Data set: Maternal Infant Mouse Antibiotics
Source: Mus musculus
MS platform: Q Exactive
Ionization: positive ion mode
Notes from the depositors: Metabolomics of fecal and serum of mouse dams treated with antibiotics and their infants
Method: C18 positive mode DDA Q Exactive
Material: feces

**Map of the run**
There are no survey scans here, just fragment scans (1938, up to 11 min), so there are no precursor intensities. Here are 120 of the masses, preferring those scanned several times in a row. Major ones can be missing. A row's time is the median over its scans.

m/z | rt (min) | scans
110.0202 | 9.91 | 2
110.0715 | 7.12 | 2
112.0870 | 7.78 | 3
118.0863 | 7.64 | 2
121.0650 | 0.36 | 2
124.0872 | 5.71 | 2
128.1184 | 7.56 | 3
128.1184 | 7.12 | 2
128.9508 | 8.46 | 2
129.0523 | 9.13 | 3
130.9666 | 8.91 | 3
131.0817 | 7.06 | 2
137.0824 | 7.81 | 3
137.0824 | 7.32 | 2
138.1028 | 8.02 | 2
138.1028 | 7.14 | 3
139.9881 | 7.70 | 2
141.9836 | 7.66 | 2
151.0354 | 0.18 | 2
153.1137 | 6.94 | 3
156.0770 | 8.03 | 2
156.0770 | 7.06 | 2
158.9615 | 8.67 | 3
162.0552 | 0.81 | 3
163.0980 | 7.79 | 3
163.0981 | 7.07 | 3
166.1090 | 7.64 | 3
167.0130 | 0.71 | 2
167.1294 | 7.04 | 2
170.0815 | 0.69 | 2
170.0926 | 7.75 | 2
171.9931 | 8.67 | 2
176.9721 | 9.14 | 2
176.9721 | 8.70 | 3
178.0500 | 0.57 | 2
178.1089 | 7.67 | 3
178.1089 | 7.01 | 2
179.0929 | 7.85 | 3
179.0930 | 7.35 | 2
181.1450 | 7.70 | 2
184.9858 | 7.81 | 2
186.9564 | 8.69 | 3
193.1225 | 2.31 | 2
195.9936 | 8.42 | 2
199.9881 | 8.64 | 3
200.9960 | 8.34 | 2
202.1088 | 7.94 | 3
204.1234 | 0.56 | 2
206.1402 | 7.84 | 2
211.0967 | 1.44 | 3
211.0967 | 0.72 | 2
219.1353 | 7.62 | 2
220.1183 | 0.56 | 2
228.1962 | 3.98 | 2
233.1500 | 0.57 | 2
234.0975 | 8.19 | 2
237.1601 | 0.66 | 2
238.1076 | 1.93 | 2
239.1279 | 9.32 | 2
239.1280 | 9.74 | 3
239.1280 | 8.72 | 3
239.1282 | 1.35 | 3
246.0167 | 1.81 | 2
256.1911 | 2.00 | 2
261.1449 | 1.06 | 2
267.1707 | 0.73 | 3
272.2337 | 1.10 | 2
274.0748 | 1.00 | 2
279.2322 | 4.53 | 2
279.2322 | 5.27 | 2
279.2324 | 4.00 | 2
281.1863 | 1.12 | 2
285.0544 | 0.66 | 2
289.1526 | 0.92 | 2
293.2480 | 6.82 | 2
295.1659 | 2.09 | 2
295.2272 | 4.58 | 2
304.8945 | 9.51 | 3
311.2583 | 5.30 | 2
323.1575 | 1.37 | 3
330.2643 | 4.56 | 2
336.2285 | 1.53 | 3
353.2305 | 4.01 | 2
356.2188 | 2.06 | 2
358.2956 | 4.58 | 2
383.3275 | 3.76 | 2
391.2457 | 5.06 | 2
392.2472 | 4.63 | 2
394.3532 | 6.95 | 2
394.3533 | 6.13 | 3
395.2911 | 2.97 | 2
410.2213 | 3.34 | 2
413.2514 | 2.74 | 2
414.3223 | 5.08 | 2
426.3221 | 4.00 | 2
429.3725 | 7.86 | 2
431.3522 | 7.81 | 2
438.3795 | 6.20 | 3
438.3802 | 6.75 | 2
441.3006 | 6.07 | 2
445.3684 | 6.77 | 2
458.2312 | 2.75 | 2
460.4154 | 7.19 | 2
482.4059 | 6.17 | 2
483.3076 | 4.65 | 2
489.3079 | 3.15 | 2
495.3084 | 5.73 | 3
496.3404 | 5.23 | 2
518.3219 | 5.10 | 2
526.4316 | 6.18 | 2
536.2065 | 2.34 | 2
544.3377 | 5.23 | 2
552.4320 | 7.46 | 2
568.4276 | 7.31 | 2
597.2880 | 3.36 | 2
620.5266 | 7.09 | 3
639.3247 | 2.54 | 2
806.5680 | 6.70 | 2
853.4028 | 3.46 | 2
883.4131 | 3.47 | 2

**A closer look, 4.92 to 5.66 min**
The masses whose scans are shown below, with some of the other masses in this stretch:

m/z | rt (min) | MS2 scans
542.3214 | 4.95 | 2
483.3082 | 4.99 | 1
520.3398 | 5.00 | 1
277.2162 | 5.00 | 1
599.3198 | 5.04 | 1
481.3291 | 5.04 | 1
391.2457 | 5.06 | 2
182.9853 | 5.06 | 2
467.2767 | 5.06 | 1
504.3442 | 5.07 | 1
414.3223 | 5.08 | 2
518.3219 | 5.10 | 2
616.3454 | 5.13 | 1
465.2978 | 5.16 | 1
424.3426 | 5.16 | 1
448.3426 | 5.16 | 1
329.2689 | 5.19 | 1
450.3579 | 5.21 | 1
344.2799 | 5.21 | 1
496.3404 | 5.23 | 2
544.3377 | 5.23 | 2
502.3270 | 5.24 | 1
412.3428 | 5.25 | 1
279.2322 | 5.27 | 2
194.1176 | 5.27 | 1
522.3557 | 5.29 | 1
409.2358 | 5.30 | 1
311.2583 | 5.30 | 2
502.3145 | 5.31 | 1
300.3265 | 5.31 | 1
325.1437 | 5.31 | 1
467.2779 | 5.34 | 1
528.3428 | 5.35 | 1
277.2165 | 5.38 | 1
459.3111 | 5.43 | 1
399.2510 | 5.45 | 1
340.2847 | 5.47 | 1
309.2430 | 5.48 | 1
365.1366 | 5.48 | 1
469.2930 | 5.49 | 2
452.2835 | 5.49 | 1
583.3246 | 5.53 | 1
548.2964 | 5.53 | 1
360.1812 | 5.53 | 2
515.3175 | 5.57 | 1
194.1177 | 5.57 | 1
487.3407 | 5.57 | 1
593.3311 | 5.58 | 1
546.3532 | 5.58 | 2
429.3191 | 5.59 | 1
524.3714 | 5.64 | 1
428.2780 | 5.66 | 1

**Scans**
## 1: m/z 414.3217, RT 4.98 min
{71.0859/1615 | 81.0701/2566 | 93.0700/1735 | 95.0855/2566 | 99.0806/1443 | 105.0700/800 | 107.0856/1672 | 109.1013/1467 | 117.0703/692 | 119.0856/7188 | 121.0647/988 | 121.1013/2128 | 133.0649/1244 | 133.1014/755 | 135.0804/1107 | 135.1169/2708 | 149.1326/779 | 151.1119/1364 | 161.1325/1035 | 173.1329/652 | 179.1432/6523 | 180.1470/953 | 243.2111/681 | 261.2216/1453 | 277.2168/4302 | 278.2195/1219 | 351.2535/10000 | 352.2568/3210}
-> Likely formula C23H40O5 ([M+NH4]+, ion C23H44NO5+). (p = 0.86).
Peak formulas, by exact mass: 351.2535 C21H35O4+; 179.1432 C12H19O+; 173.1329 C13H17+; 161.1325 C12H17+; 151.1119 C10H15O+; 149.1326 C11H17+; 135.1169 C10H15+; 135.0804 C9H11O+; 133.1014 C10H13+; 133.0649 C9H9O+; 121.1013 C9H13+; 121.0647 C8H9O+; 119.0856 C9H11+; 117.0703 C9H9+; 109.1013 C8H13+; 107.0856 C8H11+; 105.0700 C8H9+; 99.0806 C6H11O+; 95.0855 C7H11+; 93.0700 C7H9+; 81.0701 C6H9+; 71.0859 C5H11+

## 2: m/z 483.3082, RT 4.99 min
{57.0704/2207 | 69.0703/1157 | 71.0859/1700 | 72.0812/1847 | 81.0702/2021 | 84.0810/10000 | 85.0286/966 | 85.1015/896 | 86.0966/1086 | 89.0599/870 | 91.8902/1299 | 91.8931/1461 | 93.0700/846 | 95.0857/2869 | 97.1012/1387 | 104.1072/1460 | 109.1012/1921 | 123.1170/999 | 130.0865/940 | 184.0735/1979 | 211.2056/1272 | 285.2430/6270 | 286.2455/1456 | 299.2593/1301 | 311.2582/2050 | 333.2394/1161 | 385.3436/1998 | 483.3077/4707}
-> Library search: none. Tentative formulas, best first: C25H43N2O7+ 0.08. Low-mass fragments fit 130.0865 C6H12NO2+, 123.1170 C9H15+, 109.1012 C8H13+, 104.1072 C5H14NO+, 97.1012 C7H13+, 95.0857 C7H11+, 93.0700 C7H9+, 89.0599 C4H9O2+, 86.0966 C5H12N+, 85.1015 C6H13+, 85.0286 C4H5O2+, 84.0810 C5H10N+, 81.0702 C6H9+, 72.0812 C4H10N+, 71.0859 C5H11+, 69.0703 C5H9+, 57.0704 C4H9+. Possible markers: 84.0810 (lysine or pipecolate immonium).

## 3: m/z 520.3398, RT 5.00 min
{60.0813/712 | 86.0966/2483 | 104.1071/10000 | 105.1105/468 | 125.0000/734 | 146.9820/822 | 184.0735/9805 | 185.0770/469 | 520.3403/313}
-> Composition C26H51NO7P+; not identified further. (p = 1.00). Likely class: Glycerophospholipids.
Peak formulas, by exact mass: 520.3403 C26H51NO7P+ precursor; 184.0735 C5H15NO4P+; 125.0000 C2H6O4P+; 104.1071 C5H14NO+; 86.0966 C5H12N+; 60.0813 C3H10N+

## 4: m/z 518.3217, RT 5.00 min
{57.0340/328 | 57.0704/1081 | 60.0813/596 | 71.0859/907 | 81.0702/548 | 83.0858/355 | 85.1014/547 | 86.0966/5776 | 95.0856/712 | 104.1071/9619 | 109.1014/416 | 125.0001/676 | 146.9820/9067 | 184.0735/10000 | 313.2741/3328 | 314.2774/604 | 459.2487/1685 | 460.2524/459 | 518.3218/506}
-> Composition C24H50NNaO7P+; not identified further. (p = 1.00). Likely class: Glycerophospholipids.
Peak formulas, by exact mass: 518.3218 C24H50NNaO7P+ precursor; 459.2487 C21H41NaO7P+ (loss of C3H9N); 313.2741 C19H37O3+; 146.9820 C2H5NaO4P+; 109.1014 C8H13+; 104.1071 C5H14NO+; 95.0856 C7H11+; 86.0966 C5H12N+; 85.1014 C6H13+; 81.0702 C6H9+; 71.0859 C5H11+; 60.0813 C3H10N+; 57.0704 C4H9+

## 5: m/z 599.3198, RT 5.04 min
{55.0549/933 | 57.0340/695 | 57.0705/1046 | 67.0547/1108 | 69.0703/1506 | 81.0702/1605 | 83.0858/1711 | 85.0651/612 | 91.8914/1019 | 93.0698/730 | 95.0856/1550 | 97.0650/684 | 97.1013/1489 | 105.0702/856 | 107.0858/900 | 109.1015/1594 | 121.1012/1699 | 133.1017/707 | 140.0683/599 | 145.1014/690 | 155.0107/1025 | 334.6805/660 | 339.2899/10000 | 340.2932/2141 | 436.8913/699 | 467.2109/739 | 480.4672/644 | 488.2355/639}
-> [M+H]+ of LPI 18:1, C27H51O12P. (p = 0.90).
Peak formulas, by exact mass: 339.2899 C21H39O3+; 155.0107 C3H8O5P+; 145.1014 C11H13+; 133.1017 C10H13+; 121.1012 C9H13+; 109.1015 C8H13+; 107.0858 C8H11+; 105.0702 C8H9+; 97.1013 C7H13+; 97.0650 C6H9O+; 95.0856 C7H11+; 93.0698 C7H9+; 85.0651 C5H9O+; 83.0858 C6H11+; 81.0702 C6H9+; 69.0703 C5H9+; 67.0547 C5H7+; 57.0705 C4H9+; 57.0340 C3H5O+; 55.0549 C4H7+

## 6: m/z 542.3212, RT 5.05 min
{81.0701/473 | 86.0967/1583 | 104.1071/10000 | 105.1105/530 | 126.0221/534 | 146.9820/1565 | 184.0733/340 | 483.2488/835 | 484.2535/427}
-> Likely formula C26H50NO7P ([M+Na]+, ion C26H50NNaO7P+). (p = 0.94). Likely class: Glycerophospholipids.
Peak formulas, by exact mass: 483.2488 C23H41NaO7P+ (loss of C3H9N); 146.9820 C2H5NaO4P+; 104.1071 C5H14NO+; 86.0967 C5H12N+; 81.0701 C6H9+

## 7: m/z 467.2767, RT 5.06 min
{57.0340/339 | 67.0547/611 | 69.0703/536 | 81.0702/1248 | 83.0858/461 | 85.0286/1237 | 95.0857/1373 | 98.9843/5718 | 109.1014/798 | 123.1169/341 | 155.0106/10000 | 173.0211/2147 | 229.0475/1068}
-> Composition C22H44O8P+; not identified further. (p = 0.99). Likely class: Glycerophospholipids.
Peak formulas, by exact mass: 229.0475 C6H14O7P+; 173.0211 C3H10O6P+; 155.0106 C3H8O5P+; 109.1014 C8H13+; 98.9843 H4O4P+; 95.0857 C7H11+; 85.0286 C4H5O2+; 83.0858 C6H11+; 81.0702 C6H9+; 69.0703 C5H9+; 67.0547 C5H7+

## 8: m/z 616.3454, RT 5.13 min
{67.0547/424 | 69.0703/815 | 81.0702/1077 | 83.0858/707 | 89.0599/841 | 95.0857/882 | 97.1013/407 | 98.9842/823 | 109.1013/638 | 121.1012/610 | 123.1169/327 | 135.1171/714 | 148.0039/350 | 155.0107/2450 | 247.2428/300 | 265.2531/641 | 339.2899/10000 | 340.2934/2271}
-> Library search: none. No confident formula. Low-mass fragments fit 135.1171 C10H15+, 121.1012 C9H13+, 109.1013 C8H13+, 95.0857 C7H11+, 89.0599 C4H9O2+, 83.0858 C6H11+, 81.0702 C6H9+, 69.0703 C5H9+.

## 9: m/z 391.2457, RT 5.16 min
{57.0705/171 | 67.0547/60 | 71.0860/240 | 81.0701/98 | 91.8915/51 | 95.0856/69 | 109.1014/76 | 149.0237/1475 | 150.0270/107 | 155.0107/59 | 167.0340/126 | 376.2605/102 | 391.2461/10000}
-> Likely formula C21H36O5 ([M+Na]+, ion C21H36NaO5+). This scan alone may not settle the call. (p = 0.88).
Peak formulas, by exact mass: 391.2461 C21H36NaO5+ precursor; 167.0340 C8H7O4+; 149.0237 C8H5O3+; 109.1014 C8H13+; 95.0856 C7H11+; 81.0701 C6H9+; 71.0860 C5H11+; 67.0547 C5H7+; 57.0705 C4H9+

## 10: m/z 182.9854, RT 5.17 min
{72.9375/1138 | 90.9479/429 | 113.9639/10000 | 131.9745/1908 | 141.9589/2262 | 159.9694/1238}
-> Reads as inorganic or metal-containing ion. (p = 0.80)

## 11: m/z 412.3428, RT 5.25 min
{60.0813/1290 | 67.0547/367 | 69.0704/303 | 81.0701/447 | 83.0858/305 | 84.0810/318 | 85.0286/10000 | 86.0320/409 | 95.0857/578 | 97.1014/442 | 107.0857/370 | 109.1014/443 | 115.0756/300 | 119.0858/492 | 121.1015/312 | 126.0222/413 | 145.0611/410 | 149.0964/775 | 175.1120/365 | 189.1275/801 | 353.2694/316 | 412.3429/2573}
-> Lipid: CAR 17:1 (C24H45NO4, [M+H]+).
Peak formulas, by exact mass: 412.3429 C24H46NO4+ precursor; 189.1275 C13H17O+; 149.0964 C10H13O+; 119.0858 C9H11+; 109.1014 C8H13+; 97.1014 C7H13+; 95.0857 C7H11+; 85.0286 C4H5O2+; 81.0701 C6H9+; 60.0813 C3H10N+

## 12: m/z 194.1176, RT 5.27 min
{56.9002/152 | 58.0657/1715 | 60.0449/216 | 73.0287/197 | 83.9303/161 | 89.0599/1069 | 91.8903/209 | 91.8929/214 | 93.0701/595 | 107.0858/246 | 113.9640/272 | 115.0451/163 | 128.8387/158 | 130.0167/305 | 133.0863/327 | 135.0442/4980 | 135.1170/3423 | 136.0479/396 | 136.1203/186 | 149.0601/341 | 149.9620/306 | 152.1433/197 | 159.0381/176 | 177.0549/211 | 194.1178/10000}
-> Ion formula probably C11H16NO2+. (p = 0.80).
Peak formulas, by exact mass: 194.1178 C11H16NO2+ precursor; 149.0601 C9H9O2+ (loss of C2H7N); 135.1170 C10H15+ (loss of CHNO2); 135.0442 C8H7O2+ (loss of C3H9N); 107.0858 C8H11+ (loss of C3H5NO2); 93.0701 C7H9+ (loss of C4H7NO2); 60.0449 C2H6NO+ (loss of C9H10O); 58.0657 C3H8N+ (loss of C8H8O2)

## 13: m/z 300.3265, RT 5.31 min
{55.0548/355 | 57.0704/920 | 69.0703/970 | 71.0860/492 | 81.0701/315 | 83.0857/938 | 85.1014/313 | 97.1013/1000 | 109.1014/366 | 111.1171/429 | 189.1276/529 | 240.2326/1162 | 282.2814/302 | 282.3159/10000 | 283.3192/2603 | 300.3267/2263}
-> Likely formula C19H41NO ([M+H]+, ion C19H42NO+). (p = 0.90).
Ranked candidates for C19H41NO [M+H]+: 1-aminononadecan-2-ol, CCCCCCCCCCCCCCCCCC(O)CN (0.11); not listed (0.89)
Peak formulas, by exact mass: 300.3267 C19H42NO+ precursor; 282.3159 C19H40N+ (loss of H2O); 111.1171 C8H15+; 97.1013 C7H13+; 83.0857 C6H11+; 71.0860 C5H11+; 69.0703 C5H9+; 57.0704 C4H9+

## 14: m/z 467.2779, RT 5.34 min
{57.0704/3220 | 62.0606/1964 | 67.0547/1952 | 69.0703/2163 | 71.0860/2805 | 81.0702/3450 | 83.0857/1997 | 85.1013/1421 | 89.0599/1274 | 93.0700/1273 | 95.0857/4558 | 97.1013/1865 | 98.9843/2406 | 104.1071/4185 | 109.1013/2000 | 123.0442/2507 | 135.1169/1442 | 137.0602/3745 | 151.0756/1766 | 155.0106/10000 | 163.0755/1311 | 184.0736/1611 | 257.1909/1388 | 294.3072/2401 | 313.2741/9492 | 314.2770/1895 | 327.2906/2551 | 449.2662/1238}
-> Tentatively the lipid LPG 16:0 (C22H45O9P, [M+H-H2O]+). This scan alone may not settle the call. (p = 0.56).
Peak formulas, by exact mass: 449.2662 C22H42O7P+ (loss of H2O); 327.2906 C20H39O3+ (loss of C2H5O5P); 313.2741 C19H37O3+ (loss of C3H7O5P); 163.0755 C10H11O2+; 155.0106 C3H8O5P+; 151.0756 C9H11O2+; 137.0602 C8H9O2+; 135.1169 C10H15+; 123.0442 C7H7O2+; 109.1013 C8H13+; 98.9843 H4O4P+; 97.1013 C7H13+; 95.0857 C7H11+; 93.0700 C7H9+; 89.0599 C4H9O2+; 85.1013 C6H13+; 83.0857 C6H11+; 81.0702 C6H9+; 71.0860 C5H11+; 69.0703 C5H9+; 67.0547 C5H7+; 57.0704 C4H9+

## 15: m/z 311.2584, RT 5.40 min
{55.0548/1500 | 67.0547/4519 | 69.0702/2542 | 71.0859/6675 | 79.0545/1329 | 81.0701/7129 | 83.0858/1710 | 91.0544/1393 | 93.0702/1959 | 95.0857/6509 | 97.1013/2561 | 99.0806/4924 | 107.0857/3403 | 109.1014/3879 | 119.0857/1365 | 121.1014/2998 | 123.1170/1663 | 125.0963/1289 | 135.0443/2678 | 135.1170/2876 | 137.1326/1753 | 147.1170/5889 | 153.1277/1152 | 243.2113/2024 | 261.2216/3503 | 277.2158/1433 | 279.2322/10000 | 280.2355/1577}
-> Tentatively the lipid FA 18:2;O methyl ester (C19H34O3, [M+H]+). (p = 0.65).
Peak formulas, by exact mass: 279.2322 C18H31O2+ (loss of CH4O); 277.2158 C18H29O2+; 261.2216 C18H29O+; 243.2113 C18H27+; 153.1277 C10H17O+ (loss of C9H18O2); 147.1170 C11H15+; 137.1326 C10H17+ (loss of C9H18O3); 135.1170 C10H15+ (loss of C9H20O3); 125.0963 C8H13O+ (loss of C11H22O2); 123.1170 C9H15+ (loss of C10H20O3); 121.1014 C9H13+ (loss of C10H22O3); 119.0857 C9H11+; 109.1014 C8H13+; 107.0857 C8H11+; 99.0806 C6H11O+; 97.1013 C7H13+; 95.0857 C7H11+; 93.0702 C7H9+; 91.0544 C7H7+; 83.0858 C6H11+; 81.0701 C6H9+; 79.0545 C6H7+; 71.0859 C5H11+; 69.0702 C5H9+; 67.0547 C5H7+; 55.0548 C4H7+

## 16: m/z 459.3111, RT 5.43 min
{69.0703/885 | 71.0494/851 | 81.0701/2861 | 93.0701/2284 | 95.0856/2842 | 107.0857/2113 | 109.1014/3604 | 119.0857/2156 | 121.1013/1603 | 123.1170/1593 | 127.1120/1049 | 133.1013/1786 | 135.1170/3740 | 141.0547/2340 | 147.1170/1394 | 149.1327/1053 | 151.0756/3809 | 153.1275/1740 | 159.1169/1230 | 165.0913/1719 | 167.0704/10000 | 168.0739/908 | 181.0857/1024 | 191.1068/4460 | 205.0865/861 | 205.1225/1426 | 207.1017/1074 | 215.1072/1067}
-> Composition C28H43O5+; not identified further. (p = 0.95). Likely class: Prenol lipids.
Peak formulas, by exact mass: 215.1072 C14H15O2+; 207.1017 C12H15O3+; 205.1225 C13H17O2+; 205.0865 C12H13O3+; 191.1068 C12H15O2+; 181.0857 C10H13O3+; 167.0704 C9H11O3+; 165.0913 C10H13O2+; 159.1169 C12H15+; 153.1275 C10H17O+; 151.0756 C9H11O2+; 149.1327 C11H17+; 147.1170 C11H15+; 141.0547 C7H9O3+; 135.1170 C10H15+; 133.1013 C10H13+; 127.1120 C8H15O+; 123.1170 C9H15+; 121.1013 C9H13+; 119.0857 C9H11+; 109.1014 C8H13+; 107.0857 C8H11+; 95.0856 C7H11+; 93.0701 C7H9+; 81.0701 C6H9+; 71.0494 C4H7O+; 69.0703 C5H9+

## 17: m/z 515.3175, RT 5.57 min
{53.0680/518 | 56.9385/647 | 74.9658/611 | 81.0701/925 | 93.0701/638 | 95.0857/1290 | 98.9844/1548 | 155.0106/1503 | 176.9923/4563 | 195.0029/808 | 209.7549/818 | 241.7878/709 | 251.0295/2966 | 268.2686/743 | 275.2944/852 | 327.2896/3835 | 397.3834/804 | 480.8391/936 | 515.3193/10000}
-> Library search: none. No confident formula. Low-mass fragments fit 95.0857 C7H11+, 93.0701 C7H9+, 81.0701 C6H9+.

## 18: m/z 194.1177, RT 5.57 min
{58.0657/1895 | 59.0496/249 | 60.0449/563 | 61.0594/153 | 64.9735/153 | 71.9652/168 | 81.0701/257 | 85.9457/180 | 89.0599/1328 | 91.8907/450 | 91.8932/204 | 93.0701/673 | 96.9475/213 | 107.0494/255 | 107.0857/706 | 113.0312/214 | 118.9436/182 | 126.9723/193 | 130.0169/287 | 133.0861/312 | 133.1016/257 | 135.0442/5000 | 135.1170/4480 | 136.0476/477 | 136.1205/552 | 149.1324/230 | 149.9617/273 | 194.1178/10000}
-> Ion formula probably C11H16NO2+. (p = 0.80).
Peak formulas, by exact mass: 194.1178 C11H16NO2+ precursor; 135.1170 C10H15+ (loss of CHNO2); 135.0442 C8H7O2+ (loss of C3H9N); 133.1016 C10H13+ (loss of CH3NO2); 107.0857 C8H11+ (loss of C3H5NO2); 107.0494 C7H7O+ (loss of C4H9NO); 93.0701 C7H9+ (loss of C4H7NO2); 81.0701 C6H9+ (loss of C5H7NO2); 60.0449 C2H6NO+ (loss of C9H10O); 59.0496 C3H7O+ (loss of C8H9NO); 58.0657 C3H8N+ (loss of C8H8O2)

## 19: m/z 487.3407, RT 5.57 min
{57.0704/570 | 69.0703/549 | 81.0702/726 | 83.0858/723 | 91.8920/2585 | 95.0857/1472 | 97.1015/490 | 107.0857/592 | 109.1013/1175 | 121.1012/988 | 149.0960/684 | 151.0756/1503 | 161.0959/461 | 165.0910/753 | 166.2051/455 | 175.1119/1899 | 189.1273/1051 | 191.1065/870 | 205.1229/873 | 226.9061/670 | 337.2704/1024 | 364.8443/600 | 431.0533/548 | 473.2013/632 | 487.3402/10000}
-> Ion formula probably C28H48NaO5+. This scan alone may not settle the call. (p = 0.71).
Peak formulas, by exact mass: 487.3402 C28H48NaO5+ precursor; 205.1229 C13H17O2+; 191.1065 C12H15O2+; 189.1273 C13H17O+; 175.1119 C12H15O+; 165.0910 C10H13O2+; 161.0959 C11H13O+; 151.0756 C9H11O2+; 149.0960 C10H13O+; 121.1012 C9H13+; 109.1013 C8H13+; 107.0857 C8H11+; 97.1015 C7H13+; 95.0857 C7H11+; 83.0858 C6H11+; 81.0702 C6H9+; 69.0703 C5H9+; 57.0704 C4H9+

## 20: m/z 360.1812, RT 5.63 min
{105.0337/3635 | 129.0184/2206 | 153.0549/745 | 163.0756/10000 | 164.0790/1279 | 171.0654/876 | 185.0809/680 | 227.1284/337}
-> Tentatively Di(propylene glycol) dibenzoate, CC(COCC(C)OC(=O)c1ccccc1)OC(=O)c1ccccc1 (C20H22O5, [M+NH4]+). (p = 0.60). Likely class: Benzene and substituted derivatives.
Ranked candidates for C20H22O5 [M+NH4]+: Di(propylene glycol) dibenzoate, CC(COCC(C)OC(=O)c1ccccc1)OC(=O)c1ccccc1 (0.60); 2-(2-benzoyloxypropoxy)propyl benzoate, CC(COC(=O)c1ccccc1)OCC(C)OC(=O)c1ccccc1 (0.14); 2-(1-benzoyloxypropan-2-yloxy)propyl benzoate, CC(COC(=O)c1ccccc1)OC(C)COC(=O)c1ccccc1 (0.06); 3-(3-benzoyloxypropoxy)propyl benzoate, O=C(OCCCOCCCOC(=O)c1ccccc1)c1ccccc1 (0.04); not listed (0.16)
Peak formulas, by exact mass: 185.0809 C9H13O4+ (loss of C11H13NO); 171.0654 C8H11O4+ (loss of C12H15NO); 163.0756 C10H11O2+ (loss of C10H15NO3); 153.0549 C8H9O3+; 129.0184 C5H5O4+; 105.0337 C7H5O+

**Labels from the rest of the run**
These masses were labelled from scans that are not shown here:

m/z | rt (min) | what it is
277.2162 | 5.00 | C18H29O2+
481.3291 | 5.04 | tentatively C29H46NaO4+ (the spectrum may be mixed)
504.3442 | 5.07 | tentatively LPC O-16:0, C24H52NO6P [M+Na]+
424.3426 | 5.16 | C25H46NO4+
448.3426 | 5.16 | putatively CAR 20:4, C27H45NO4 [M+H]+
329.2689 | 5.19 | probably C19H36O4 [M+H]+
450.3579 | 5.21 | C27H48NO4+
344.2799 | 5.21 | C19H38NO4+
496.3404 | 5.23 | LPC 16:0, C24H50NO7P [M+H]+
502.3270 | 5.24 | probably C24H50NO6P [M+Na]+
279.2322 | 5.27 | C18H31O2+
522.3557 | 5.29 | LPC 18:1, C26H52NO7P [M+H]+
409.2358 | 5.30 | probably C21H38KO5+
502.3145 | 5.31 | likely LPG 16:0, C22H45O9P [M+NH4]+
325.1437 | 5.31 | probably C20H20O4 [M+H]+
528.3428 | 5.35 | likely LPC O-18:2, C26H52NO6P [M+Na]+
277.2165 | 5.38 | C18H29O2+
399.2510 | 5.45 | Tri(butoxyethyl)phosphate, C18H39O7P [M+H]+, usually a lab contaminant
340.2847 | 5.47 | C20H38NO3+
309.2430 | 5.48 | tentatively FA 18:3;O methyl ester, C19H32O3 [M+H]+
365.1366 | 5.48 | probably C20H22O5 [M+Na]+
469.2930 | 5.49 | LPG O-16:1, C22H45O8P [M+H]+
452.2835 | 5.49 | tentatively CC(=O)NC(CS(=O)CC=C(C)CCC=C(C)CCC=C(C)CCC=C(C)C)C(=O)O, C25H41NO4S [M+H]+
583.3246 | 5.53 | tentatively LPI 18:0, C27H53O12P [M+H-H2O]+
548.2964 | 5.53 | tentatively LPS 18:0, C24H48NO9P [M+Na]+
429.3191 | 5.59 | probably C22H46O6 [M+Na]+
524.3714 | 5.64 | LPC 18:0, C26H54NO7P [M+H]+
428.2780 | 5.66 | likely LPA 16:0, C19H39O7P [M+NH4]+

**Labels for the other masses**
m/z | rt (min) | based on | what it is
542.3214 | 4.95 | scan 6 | probably C26H50NO7P [M+Na]+
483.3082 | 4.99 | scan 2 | unknown
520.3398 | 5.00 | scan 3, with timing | probably [M+H]+ of the molecule that gives 542.3214 (C26H50NO7P)
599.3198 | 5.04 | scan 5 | LPI 18:1, C27H51O12P [M+H]+
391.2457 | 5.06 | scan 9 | probably C21H36O5 [M+Na]+
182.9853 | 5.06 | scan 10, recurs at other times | probably an inorganic or metal-containing ion (perhaps background, or a peak's tail)
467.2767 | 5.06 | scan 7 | C22H44O8P+
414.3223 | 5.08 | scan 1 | probably C23H40O5 [M+NH4]+
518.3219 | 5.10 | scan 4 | C24H50NNaO7P+
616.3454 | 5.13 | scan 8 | unknown
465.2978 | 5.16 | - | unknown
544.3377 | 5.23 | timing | probably [M+Na]+ of the molecule that gives 522.3557 (LPC 18:1)
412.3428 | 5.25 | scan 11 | CAR 17:1, C24H45NO4 [M+H]+
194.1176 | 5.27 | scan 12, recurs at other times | tentatively C11H16NO2+ (perhaps background, or a peak's tail)
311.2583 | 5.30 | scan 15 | tentatively FA 18:2;O methyl ester, C19H34O3 [M+H]+
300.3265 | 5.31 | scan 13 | probably C19H41NO [M+H]+
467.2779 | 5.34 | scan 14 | tentatively LPG 16:0, C22H45O9P [M+H-H2O]+
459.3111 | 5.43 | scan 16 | C28H43O5+
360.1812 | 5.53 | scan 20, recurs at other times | tentatively Di(propylene glycol) dibenzoate, C20H22O5 [M+NH4]+, usually a lab contaminant (perhaps background, or a peak's tail)
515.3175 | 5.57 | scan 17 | unknown
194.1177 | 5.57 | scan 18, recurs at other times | tentatively C11H16NO2+ (perhaps background, or a peak's tail)
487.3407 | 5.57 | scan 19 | tentatively C28H48NaO5+
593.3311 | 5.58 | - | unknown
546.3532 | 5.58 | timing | probably [M+Na]+ of the molecule that gives 524.3714 (LPC 18:0)

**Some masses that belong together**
- At 4.95 min, 2 masses probably come from one molecule, C26H50NO7P: 542.3214 [M+Na]+ and 520.3398 [M+H]+.
- At 5.29 min, 2 masses probably come from one molecule, LPC 18:1 (C26H52NO7P): 522.3557 [M+H]+ and 544.3377 [M+Na]+.
- At 5.64 min, 2 masses probably come from one molecule, LPC 18:0 (C26H54NO7P): 524.3714 [M+H]+ and 546.3532 [M+Na]+.